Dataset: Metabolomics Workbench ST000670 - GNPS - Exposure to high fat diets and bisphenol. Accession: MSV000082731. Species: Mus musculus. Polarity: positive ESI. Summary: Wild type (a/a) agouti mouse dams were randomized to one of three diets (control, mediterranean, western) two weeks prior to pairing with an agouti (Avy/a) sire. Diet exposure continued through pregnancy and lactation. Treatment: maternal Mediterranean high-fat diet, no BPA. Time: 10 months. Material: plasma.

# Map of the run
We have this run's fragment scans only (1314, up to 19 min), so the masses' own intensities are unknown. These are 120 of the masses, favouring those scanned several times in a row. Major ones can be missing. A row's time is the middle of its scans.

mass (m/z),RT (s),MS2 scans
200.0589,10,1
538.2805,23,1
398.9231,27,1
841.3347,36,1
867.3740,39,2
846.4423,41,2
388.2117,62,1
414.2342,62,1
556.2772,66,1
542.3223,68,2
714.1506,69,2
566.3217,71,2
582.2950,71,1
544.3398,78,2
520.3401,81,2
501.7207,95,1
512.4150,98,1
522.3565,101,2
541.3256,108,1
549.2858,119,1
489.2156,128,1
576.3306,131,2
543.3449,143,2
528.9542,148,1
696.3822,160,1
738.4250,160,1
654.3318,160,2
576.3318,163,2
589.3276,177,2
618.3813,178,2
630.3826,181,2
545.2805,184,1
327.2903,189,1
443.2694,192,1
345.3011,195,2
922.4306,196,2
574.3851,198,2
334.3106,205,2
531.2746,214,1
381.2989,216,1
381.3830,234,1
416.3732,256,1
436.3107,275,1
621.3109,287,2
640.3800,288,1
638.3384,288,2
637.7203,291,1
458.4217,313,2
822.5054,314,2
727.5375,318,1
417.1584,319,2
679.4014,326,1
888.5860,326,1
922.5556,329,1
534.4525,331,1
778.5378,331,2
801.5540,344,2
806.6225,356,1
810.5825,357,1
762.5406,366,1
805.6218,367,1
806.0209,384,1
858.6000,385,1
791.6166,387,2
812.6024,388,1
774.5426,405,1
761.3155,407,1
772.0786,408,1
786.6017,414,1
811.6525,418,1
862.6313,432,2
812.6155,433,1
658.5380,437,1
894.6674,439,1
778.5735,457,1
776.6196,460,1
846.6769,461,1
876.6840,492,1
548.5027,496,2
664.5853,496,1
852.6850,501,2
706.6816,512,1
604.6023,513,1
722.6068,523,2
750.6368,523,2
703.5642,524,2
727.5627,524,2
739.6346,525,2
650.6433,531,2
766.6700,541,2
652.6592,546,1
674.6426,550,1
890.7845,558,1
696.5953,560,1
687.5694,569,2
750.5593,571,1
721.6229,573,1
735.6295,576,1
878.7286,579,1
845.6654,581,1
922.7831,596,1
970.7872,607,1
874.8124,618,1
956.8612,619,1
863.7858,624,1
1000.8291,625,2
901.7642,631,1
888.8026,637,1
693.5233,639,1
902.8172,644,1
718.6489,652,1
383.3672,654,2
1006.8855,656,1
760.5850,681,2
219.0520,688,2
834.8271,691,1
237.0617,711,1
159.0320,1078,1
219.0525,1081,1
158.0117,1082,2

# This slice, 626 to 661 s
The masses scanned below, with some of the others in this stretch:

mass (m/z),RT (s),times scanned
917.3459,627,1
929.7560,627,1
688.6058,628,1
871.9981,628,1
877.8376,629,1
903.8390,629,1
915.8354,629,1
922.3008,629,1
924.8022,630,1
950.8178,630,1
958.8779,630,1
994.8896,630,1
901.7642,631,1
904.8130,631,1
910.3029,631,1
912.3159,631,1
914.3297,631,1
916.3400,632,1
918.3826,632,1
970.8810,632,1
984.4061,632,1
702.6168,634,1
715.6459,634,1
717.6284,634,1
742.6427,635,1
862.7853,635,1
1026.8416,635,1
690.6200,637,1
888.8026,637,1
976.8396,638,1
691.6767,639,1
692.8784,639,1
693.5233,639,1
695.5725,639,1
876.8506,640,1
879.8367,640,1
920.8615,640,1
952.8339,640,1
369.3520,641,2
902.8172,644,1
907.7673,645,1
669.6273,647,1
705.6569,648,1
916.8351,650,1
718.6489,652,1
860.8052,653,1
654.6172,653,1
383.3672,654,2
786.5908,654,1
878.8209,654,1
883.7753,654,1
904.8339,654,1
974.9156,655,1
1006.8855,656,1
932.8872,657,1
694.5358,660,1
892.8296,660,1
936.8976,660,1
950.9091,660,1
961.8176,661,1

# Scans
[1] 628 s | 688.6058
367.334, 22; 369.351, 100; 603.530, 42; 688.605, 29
cholesteryl ester; CE 20:5; C47H74O2; [M+NH4]+.
Peaks: 688.605 C47H78NO2+ (precursor); 369.351 C27H45+; 367.334 C27H43+

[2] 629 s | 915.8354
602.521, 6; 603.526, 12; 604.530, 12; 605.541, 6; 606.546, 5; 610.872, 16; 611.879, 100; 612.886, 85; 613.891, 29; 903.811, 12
Best ion formula, uncertain: C59H111O6+. This ion alone may not settle the call. Some main peaks are unassigned, so the spectrum may be mixed.

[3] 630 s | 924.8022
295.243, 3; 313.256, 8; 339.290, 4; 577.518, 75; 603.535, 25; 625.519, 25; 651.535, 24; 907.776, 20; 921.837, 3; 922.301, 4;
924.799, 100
Level 3: TG 56:6 | C59H102O6 | [M+NH4]+.
Peaks: 924.799 C59H106NO6+ (precursor); 907.776 C59H103O6+ (loss of NH3); 651.535 C43H71O4+; 625.519 C41H69O4+; 603.535 C39H71O4+; 577.518 C37H69O4+; 339.290 C21H39O3+; 295.243 C22H31+

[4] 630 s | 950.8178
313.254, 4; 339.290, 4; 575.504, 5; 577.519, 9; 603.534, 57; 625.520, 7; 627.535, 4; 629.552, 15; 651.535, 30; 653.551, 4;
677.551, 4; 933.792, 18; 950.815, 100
triacylglycerol; TG 58:7; C61H104O6; [M+NH4]+.
Peaks: 950.815 C61H108NO6+ (precursor); 933.792 C61H105O6+ (loss of NH3); 677.551 C45H73O4+; 653.551 C43H73O4+; 651.535 C43H71O4+; 629.552 C41H73O4+; 627.535 C41H71O4+; 625.520 C41H69O4+; 603.534 C39H71O4+; 577.519 C37H69O4+; 575.504 C37H67O4+; 339.290 C21H39O3+; 313.254 C22H33O+

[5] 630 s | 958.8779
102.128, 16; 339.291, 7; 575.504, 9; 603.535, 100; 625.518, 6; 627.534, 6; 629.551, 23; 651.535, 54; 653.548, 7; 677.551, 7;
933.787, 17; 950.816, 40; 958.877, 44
Best ion formula, uncertain: C61H116NO6+.
Peaks: 958.877 C61H116NO6+ (precursor); 629.551 C41H73O4+; 603.535 C39H71O4+; 575.504 C37H67O4+; 339.291 C21H39O3+

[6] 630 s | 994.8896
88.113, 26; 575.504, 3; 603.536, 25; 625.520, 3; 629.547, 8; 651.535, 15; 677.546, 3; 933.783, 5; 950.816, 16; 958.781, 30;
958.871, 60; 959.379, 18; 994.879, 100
Neutral losses: 2 H2O to 958.871. Fragments with one fitting formula: 88.113 C5H14N+.

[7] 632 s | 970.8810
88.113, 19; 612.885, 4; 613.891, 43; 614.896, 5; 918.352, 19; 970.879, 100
Best ion formula, uncertain: C62H116NO6+. This scan alone may not settle the call.

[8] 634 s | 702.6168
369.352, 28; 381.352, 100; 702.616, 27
Likely SE 28:2/20:4, CCC=CCC=CCC=CCC=CCCCCCCC(=O)OC1CCC2(C)C(=CCC3C2CCC2(C)C(C(C)C=CC(C)C(C)C)CCC32)C1 or a close isomer (C48H76O2, [M+NH4]+). Estimated probability 0.73. Class: Steroids and steroid derivatives.
Peaks: 702.616 C48H80NO2+ (precursor); 381.352 C28H45+; 369.352 C27H45+

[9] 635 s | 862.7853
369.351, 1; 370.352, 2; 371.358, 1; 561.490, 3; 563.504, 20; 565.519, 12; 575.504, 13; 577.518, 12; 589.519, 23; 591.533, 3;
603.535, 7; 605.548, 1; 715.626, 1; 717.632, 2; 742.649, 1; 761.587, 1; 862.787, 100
[M+NH4]+ of TG 51:2, C54H100O6 (rule-based lipid annotation).
Peaks: 862.787 C54H104NO6+ (precursor); 605.548 C39H73O4+; 603.535 C39H71O4+; 591.533 C38H71O4+; 589.519 C38H69O4+; 577.518 C37H69O4+; 575.504 C37H67O4+; 565.519 C36H69O4+; 563.504 C36H67O4+; 561.490 C36H65O4+; 369.351 C27H45+

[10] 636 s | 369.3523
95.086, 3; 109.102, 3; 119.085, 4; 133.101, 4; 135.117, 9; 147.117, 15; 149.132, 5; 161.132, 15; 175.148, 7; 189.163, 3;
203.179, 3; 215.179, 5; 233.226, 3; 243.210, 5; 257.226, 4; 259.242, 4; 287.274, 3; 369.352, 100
The ion is C27H45+. Estimated probability 1.00. Class: Steroids and steroid derivatives. May be an in-source fragment.
Peaks: 369.352 C27H45+ (precursor); 287.274 C21H35+ (loss of C6H10); 259.242 C19H31+ (loss of C8H14); 257.226 C19H29+ (loss of C8H16); 243.210 C18H27+ (loss of C9H18); 233.226 C17H29+ (loss of C10H16); 215.179 C16H23+ (loss of C11H22); 203.179 C15H23+ (loss of C12H22); 189.163 C14H21+ (loss of C13H24); 175.148 C13H19+ (loss of C14H26); 161.132 C12H17+; 149.132 C11H17+; 147.117 C11H15+; 135.117 C10H15+; 133.101 C10H13+; 119.085 C9H11+; 109.102 C8H13+; 95.086 C7H11+

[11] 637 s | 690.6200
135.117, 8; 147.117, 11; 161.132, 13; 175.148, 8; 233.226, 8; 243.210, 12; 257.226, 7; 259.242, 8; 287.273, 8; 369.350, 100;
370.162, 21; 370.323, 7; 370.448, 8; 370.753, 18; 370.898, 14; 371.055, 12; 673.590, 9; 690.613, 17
cholesteryl ester; CE 20:4; C47H76O2; [M+NH4]+.
Peaks: 690.613 C47H80NO2+ (precursor); 673.590 C47H77O2+ (loss of NH3); 369.350 C27H45+; 287.273 C21H35+; 259.242 C19H31+; 257.226 C19H29+; 243.210 C18H27+; 233.226 C17H29+; 175.148 C13H19+; 161.132 C12H17+; 147.117 C11H15+; 135.117 C10H15+

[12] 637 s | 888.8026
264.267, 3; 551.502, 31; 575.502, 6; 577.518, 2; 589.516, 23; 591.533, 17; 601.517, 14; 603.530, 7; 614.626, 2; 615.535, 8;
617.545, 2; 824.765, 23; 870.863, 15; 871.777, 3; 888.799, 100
The ion is C56H106NO6+. Estimated probability 1.00. Class: Glycerolipids.
Peaks: 888.799 C56H106NO6+ (precursor); 871.777 C56H103O6+ (loss of NH3); 824.765 C51H102NO6+ (loss of C5H4); 615.535 C40H71O4+; 614.626 C42H80NO+; 601.517 C39H69O4+; 591.533 C38H71O4+; 589.516 C38H69O4+; 577.518 C37H69O4+; 575.502 C37H67O4+; 551.502 C35H67O4+; 264.267 C18H34N+

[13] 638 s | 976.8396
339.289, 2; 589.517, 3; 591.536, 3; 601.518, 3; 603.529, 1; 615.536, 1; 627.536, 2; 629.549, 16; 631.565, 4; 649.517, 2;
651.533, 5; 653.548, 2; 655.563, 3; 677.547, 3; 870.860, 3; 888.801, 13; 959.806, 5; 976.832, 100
The ion is C63H110NO6+. Estimated probability 0.95. Class: Glycerolipids. This scan alone may not settle the call.
Peaks: 976.832 C63H110NO6+ (precursor); 959.806 C63H107O6+ (loss of NH3); 888.801 C56H106NO6+ (loss of C7H4); 677.547 C45H73O4+; 655.563 C43H75O4+; 653.548 C43H73O4+; 651.533 C43H71O4+; 649.517 C43H69O4+; 631.565 C41H75O4+; 629.549 C41H73O4+; 627.536 C41H71O4+; 615.536 C40H71O4+; 601.518 C39H69O4+; 591.536 C38H71O4+; 589.517 C38H69O4+; 339.289 C21H39O3+

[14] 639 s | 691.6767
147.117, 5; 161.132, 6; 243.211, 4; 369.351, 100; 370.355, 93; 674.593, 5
Fragments with one fitting formula: 161.132 C12H17+, 147.117 C11H15+.

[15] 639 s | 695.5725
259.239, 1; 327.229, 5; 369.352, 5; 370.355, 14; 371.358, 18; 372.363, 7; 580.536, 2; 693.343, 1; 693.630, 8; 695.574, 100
Comes out with scan 11, and the two masses fit one molecule, C47H76O2, as [M+NH4]+ there and [M+Na]+ here. That would make the ion C47H76NaO2+.

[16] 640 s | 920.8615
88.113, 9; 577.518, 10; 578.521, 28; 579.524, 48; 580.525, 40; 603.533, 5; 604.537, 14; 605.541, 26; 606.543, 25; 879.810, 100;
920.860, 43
Best ion formula, uncertain: C58H114NO6+. This scan alone may not settle the call.

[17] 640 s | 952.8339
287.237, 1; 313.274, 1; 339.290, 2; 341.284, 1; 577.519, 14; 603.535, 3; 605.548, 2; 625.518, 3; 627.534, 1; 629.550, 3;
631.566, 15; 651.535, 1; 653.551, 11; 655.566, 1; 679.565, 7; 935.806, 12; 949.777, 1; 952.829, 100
Lipid: TG 58:6 (C61H106O6, [M+NH4]+).
Peaks: 952.829 C61H110NO6+ (precursor); 935.806 C61H107O6+ (loss of NH3); 679.565 C45H75O4+; 655.566 C43H75O4+; 653.551 C43H73O4+; 651.535 C43H71O4+; 631.566 C41H75O4+; 629.550 C41H73O4+; 627.534 C41H71O4+; 625.518 C41H69O4+; 605.548 C39H73O4+; 603.535 C39H71O4+; 577.519 C37H69O4+; 341.284 C24H37O+; 339.290 C21H39O3+; 313.274 C19H37O3+; 287.237 C20H31O+

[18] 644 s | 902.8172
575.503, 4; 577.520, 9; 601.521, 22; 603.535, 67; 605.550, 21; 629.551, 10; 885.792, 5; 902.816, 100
triacylglycerol; TG 54:3; C57H104O6; [M+NH4]+. Only the total of carbons and double bonds is known.
Peaks: 902.816 C57H108NO6+ (precursor); 885.792 C57H105O6+ (loss of NH3); 629.551 C41H73O4+; 605.550 C39H73O4+; 603.535 C39H71O4+; 601.521 C39H69O4+; 577.520 C37H69O4+; 575.503 C37H67O4+

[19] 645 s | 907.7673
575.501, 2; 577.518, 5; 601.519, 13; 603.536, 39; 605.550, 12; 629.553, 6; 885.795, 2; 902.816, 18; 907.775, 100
Comes out with scan 18, and the two masses fit one molecule, C57H104O6, as [M+NH4]+ there and [M+Na]+ here. That would make the ion C57H104NaO6+.
Peaks: 907.775 C57H104NaO6+ (precursor); 629.553 C41H73O4+

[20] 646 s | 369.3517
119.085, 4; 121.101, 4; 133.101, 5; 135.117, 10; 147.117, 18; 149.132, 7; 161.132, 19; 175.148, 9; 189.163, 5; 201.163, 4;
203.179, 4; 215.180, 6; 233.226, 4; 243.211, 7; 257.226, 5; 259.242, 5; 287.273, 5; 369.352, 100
The ion is C27H45+. Estimated probability 1.00. Class: Steroids and steroid derivatives.
Peaks: 369.352 C27H45+ (precursor); 287.273 C21H35+ (loss of C6H10); 259.242 C19H31+ (loss of C8H14); 257.226 C19H29+ (loss of C8H16); 243.211 C18H27+ (loss of C9H18); 233.226 C17H29+ (loss of C10H16); 215.180 C16H23+ (loss of C11H22); 203.179 C15H23+ (loss of C12H22); 201.163 C15H21+ (loss of C12H24); 189.163 C14H21+ (loss of C13H24); 175.148 C13H19+ (loss of C14H26); 161.132 C12H17+; 149.132 C11H17+; 147.117 C11H15+; 135.117 C10H15+; 133.101 C10H13+; 121.101 C9H13+; 119.085 C9H11+

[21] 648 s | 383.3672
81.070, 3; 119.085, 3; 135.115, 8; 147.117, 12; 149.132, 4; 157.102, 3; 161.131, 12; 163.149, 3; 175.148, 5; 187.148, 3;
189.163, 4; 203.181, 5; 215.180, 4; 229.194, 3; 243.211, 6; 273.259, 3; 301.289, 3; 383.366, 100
The ion is C28H47+. Estimated probability 1.00. Class: Steroids and steroid derivatives.
Peaks: 383.366 C28H47+ (precursor); 301.289 C22H37+ (loss of C6H10); 243.211 C18H27+ (loss of C10H20); 229.194 C17H25+ (loss of C11H22); 215.180 C16H23+ (loss of C12H24); 203.181 C15H23+ (loss of C13H24); 189.163 C14H21+ (loss of C14H26); 187.148 C14H19+ (loss of C14H28); 175.148 C13H19+; 163.149 C12H19+; 149.132 C11H17+; 147.117 C11H15+; 119.085 C9H11+; 81.070 C6H9+

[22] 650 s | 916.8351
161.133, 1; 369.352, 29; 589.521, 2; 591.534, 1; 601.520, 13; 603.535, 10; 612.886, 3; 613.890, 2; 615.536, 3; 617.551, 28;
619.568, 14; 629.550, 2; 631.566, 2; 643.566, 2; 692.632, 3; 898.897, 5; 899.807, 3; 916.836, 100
triacylglycerol; TG 55:3; C58H106O6; [M+NH4]+.
Peaks: 916.836 C58H110NO6+ (precursor); 899.807 C58H107O6+ (loss of NH3); 643.566 C42H75O4+; 631.566 C41H75O4+; 629.550 C41H73O4+; 619.568 C40H75O4+; 617.551 C40H73O4+; 615.536 C40H71O4+; 603.535 C39H71O4+; 601.520 C39H69O4+; 591.534 C38H71O4+; 589.521 C38H69O4+; 369.352 C27H45+; 161.133 C12H17+

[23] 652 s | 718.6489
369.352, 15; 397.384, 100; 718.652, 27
[M+NH4]+ of C49H80O2; a weak lead is SE 29:1/20:4, CCC=CCC=CCC=CCC=CCCCCCCC(=O)OC1CCC2(C)C(=CCC3C2CCC2(C)C(C(C)CCC(CC)C(C)C)CCC32)C1 or something close to it. Estimated probability 0.62. Class: Steroids and steroid derivatives.
Peaks: 718.652 C49H84NO2+ (precursor); 397.384 C29H49+; 369.352 C27H45+

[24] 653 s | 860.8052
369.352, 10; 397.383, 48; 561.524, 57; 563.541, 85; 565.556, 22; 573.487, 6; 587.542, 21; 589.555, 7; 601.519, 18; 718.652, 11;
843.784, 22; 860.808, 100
C55H106NO5+; most likely C55H102O5 as [M+NH4]+. No structure assigned. Estimated probability 0.95. Class: Glycerolipids.
Peaks: 860.808 C55H106NO5+ (precursor); 843.784 C55H103O5+ (loss of NH3); 589.555 C39H73O3+; 587.542 C39H71O3+; 565.556 C37H73O3+; 563.541 C37H71O3+; 561.524 C37H69O3+; 397.383 C29H49+; 369.352 C27H45+

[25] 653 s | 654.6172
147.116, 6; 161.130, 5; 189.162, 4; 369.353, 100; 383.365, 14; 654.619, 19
Fragments are those of a cholesteryl ester. Mass fits CE 17:1, C44H76O2, as [M+NH4]+.
Peaks: 654.619 C44H80NO2+ (precursor); 383.365 C28H47+; 369.353 C27H45+; 147.116 C11H15+

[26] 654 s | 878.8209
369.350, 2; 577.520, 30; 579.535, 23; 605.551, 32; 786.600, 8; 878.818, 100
Level 3: TG 52:1 | C55H104O6 | [M+NH4]+.
Peaks: 878.818 C55H108NO6+ (precursor); 605.551 C39H73O4+; 579.535 C37H71O4+; 577.520 C37H69O4+; 369.350 C27H45+

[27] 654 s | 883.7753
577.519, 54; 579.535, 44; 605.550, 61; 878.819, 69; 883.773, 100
Comes out with scan 26, and the two masses fit one molecule, C55H104O6, as [M+NH4]+ there and [M+Na]+ here. So this ion is probably C55H104NaO6+.

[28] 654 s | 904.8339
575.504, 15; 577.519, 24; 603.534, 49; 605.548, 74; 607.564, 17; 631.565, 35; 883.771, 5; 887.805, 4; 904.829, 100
Lipid: TG 54:2 (C57H106O6, [M+NH4]+). Only the total of carbons and double bonds is known.
Peaks: 904.829 C57H110NO6+ (precursor); 887.805 C57H107O6+ (loss of NH3); 631.565 C41H75O4+; 607.564 C39H75O4+; 605.548 C39H73O4+; 603.534 C39H71O4+; 577.519 C37H69O4+; 575.504 C37H67O4+

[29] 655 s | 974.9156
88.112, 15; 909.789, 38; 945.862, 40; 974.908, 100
Best ion formula, uncertain: C62H120NO6+. This scan alone may not settle the call.

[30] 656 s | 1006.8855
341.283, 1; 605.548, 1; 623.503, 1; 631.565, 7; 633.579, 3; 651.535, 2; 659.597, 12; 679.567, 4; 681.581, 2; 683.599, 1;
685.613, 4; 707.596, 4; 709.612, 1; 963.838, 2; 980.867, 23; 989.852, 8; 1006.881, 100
The ion is C65H116NO6+. Estimated probability 0.98. Class: Glycerolipids.
Peaks: 1006.881 C65H116NO6+ (precursor); 989.852 C65H113O6+ (loss of NH3); 980.867 C63H114NO6+ (loss of C2H2); 963.838 C63H111O6+ (loss of C2H5N); 709.612 C47H81O4+; 707.596 C47H79O4+; 685.613 C45H81O4+; 683.599 C45H79O4+; 681.581 C45H77O4+; 679.567 C45H75O4+; 659.597 C43H79O4+; 651.535 C43H71O4+; 633.579 C41H77O4+; 631.565 C41H75O4+; 623.503 C41H67O4+; 605.548 C39H73O4+; 341.283 C24H37O+

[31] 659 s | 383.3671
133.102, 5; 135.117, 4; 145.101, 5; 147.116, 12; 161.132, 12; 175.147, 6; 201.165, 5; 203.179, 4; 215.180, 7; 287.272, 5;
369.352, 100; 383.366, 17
The ion is C28H47+. Estimated probability 0.97. Class: Steroids and steroid derivatives.
Candidates for C28H48O [M+H-H2O]+, with the chance of each: Campesterol, CC(C)C(C)CCC(C)C1CCC2C3CC=C4CC(O)CCC4(C)C3CCC12C (8%); CCC(C)CCCC(C)C1CCC2C3CC=C4CC(O)CCC4(C)C3CCC12C (4%); other (88%)
Peaks: 383.366 C28H47+ (precursor); 369.352 C27H45+ (loss of CH2); 287.272 C21H35+ (loss of C7H12); 215.180 C16H23+ (loss of C12H24); 203.179 C15H23+ (loss of C13H24); 201.165 C15H21+ (loss of C13H26); 175.147 C13H19+; 161.132 C12H17+; 147.116 C11H15+; 145.101 C11H13+; 135.117 C10H15+

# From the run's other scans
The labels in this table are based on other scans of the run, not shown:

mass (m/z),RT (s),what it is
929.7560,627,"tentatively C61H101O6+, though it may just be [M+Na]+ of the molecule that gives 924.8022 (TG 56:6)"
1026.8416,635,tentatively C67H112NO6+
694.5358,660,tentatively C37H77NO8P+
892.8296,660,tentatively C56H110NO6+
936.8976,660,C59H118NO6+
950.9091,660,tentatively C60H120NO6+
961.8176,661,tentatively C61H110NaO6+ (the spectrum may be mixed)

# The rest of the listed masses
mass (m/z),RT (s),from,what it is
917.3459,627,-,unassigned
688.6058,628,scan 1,"CE 20:5, C47H74O2 [M+NH4]+"
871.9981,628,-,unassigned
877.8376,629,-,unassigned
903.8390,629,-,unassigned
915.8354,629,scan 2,tentatively C59H111O6+ (the spectrum may be mixed)
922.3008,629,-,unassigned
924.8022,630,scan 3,"TG 56:6, C59H102O6 [M+NH4]+"
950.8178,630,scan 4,"TG 58:7, C61H104O6 [M+NH4]+"
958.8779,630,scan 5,tentatively C61H116NO6+
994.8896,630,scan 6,unassigned
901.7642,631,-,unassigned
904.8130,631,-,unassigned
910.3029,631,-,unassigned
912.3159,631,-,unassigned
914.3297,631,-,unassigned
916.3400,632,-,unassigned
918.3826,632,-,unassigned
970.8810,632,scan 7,tentatively C62H116NO6+
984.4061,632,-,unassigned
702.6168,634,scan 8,"likely SE 28:2/20:4 or an isomer, C48H76O2 [M+NH4]+"
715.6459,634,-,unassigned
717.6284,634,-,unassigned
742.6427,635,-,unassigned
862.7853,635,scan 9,"TG 51:2, C54H100O6 [M+NH4]+"
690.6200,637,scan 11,"CE 20:4, C47H76O2 [M+NH4]+"
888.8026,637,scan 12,C56H106NO6+
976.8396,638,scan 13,probably C63H110NO6+
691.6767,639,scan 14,unassigned
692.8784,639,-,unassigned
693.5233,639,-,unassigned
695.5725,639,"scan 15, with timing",probably [M+Na]+ of the molecule that gives 690.6200 (CE 20:4)
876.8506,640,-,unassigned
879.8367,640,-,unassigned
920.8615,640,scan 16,tentatively C58H114NO6+
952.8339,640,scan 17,"TG 58:6, C61H106O6 [M+NH4]+"
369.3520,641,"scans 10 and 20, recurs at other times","C27H45+ (perhaps background, or a peak's tail)"
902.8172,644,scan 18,"TG 54:3, C57H104O6 [M+NH4]+"
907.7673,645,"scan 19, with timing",probably [M+Na]+ of the molecule that gives 902.8172 (TG 54:3)
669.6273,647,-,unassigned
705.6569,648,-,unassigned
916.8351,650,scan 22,"TG 55:3, C58H106O6 [M+NH4]+"
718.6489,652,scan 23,"tentatively SE 29:1/20:4 or an isomer, C49H80O2 [M+NH4]+"
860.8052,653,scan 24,probably C55H102O5 [M+NH4]+
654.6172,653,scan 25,"CE 17:1, C44H76O2 [M+NH4]+"
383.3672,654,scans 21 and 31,C28H47+
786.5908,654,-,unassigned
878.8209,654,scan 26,"TG 52:1, C55H104O6 [M+NH4]+"
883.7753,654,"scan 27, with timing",probably [M+Na]+ of the molecule that gives 878.8209 (TG 52:1)
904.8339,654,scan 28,"TG 54:2, C57H106O6 [M+NH4]+"
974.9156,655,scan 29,tentatively C62H120NO6+
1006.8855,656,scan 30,C65H116NO6+
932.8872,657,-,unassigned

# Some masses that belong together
- At 637 s, 2 masses probably come from one molecule, CE 20:4 (C47H76O2): 690.6200 [M+NH4]+ and 695.5725 [M+Na]+.
- At 644 s, 2 masses probably come from one molecule, TG 54:3 (C57H104O6): 902.8172 [M+NH4]+ and 907.7673 [M+Na]+.
- At 654 s, 2 masses probably come from one molecule, TG 52:1 (C55H104O6): 878.8209 [M+NH4]+ and 883.7753 [M+Na]+.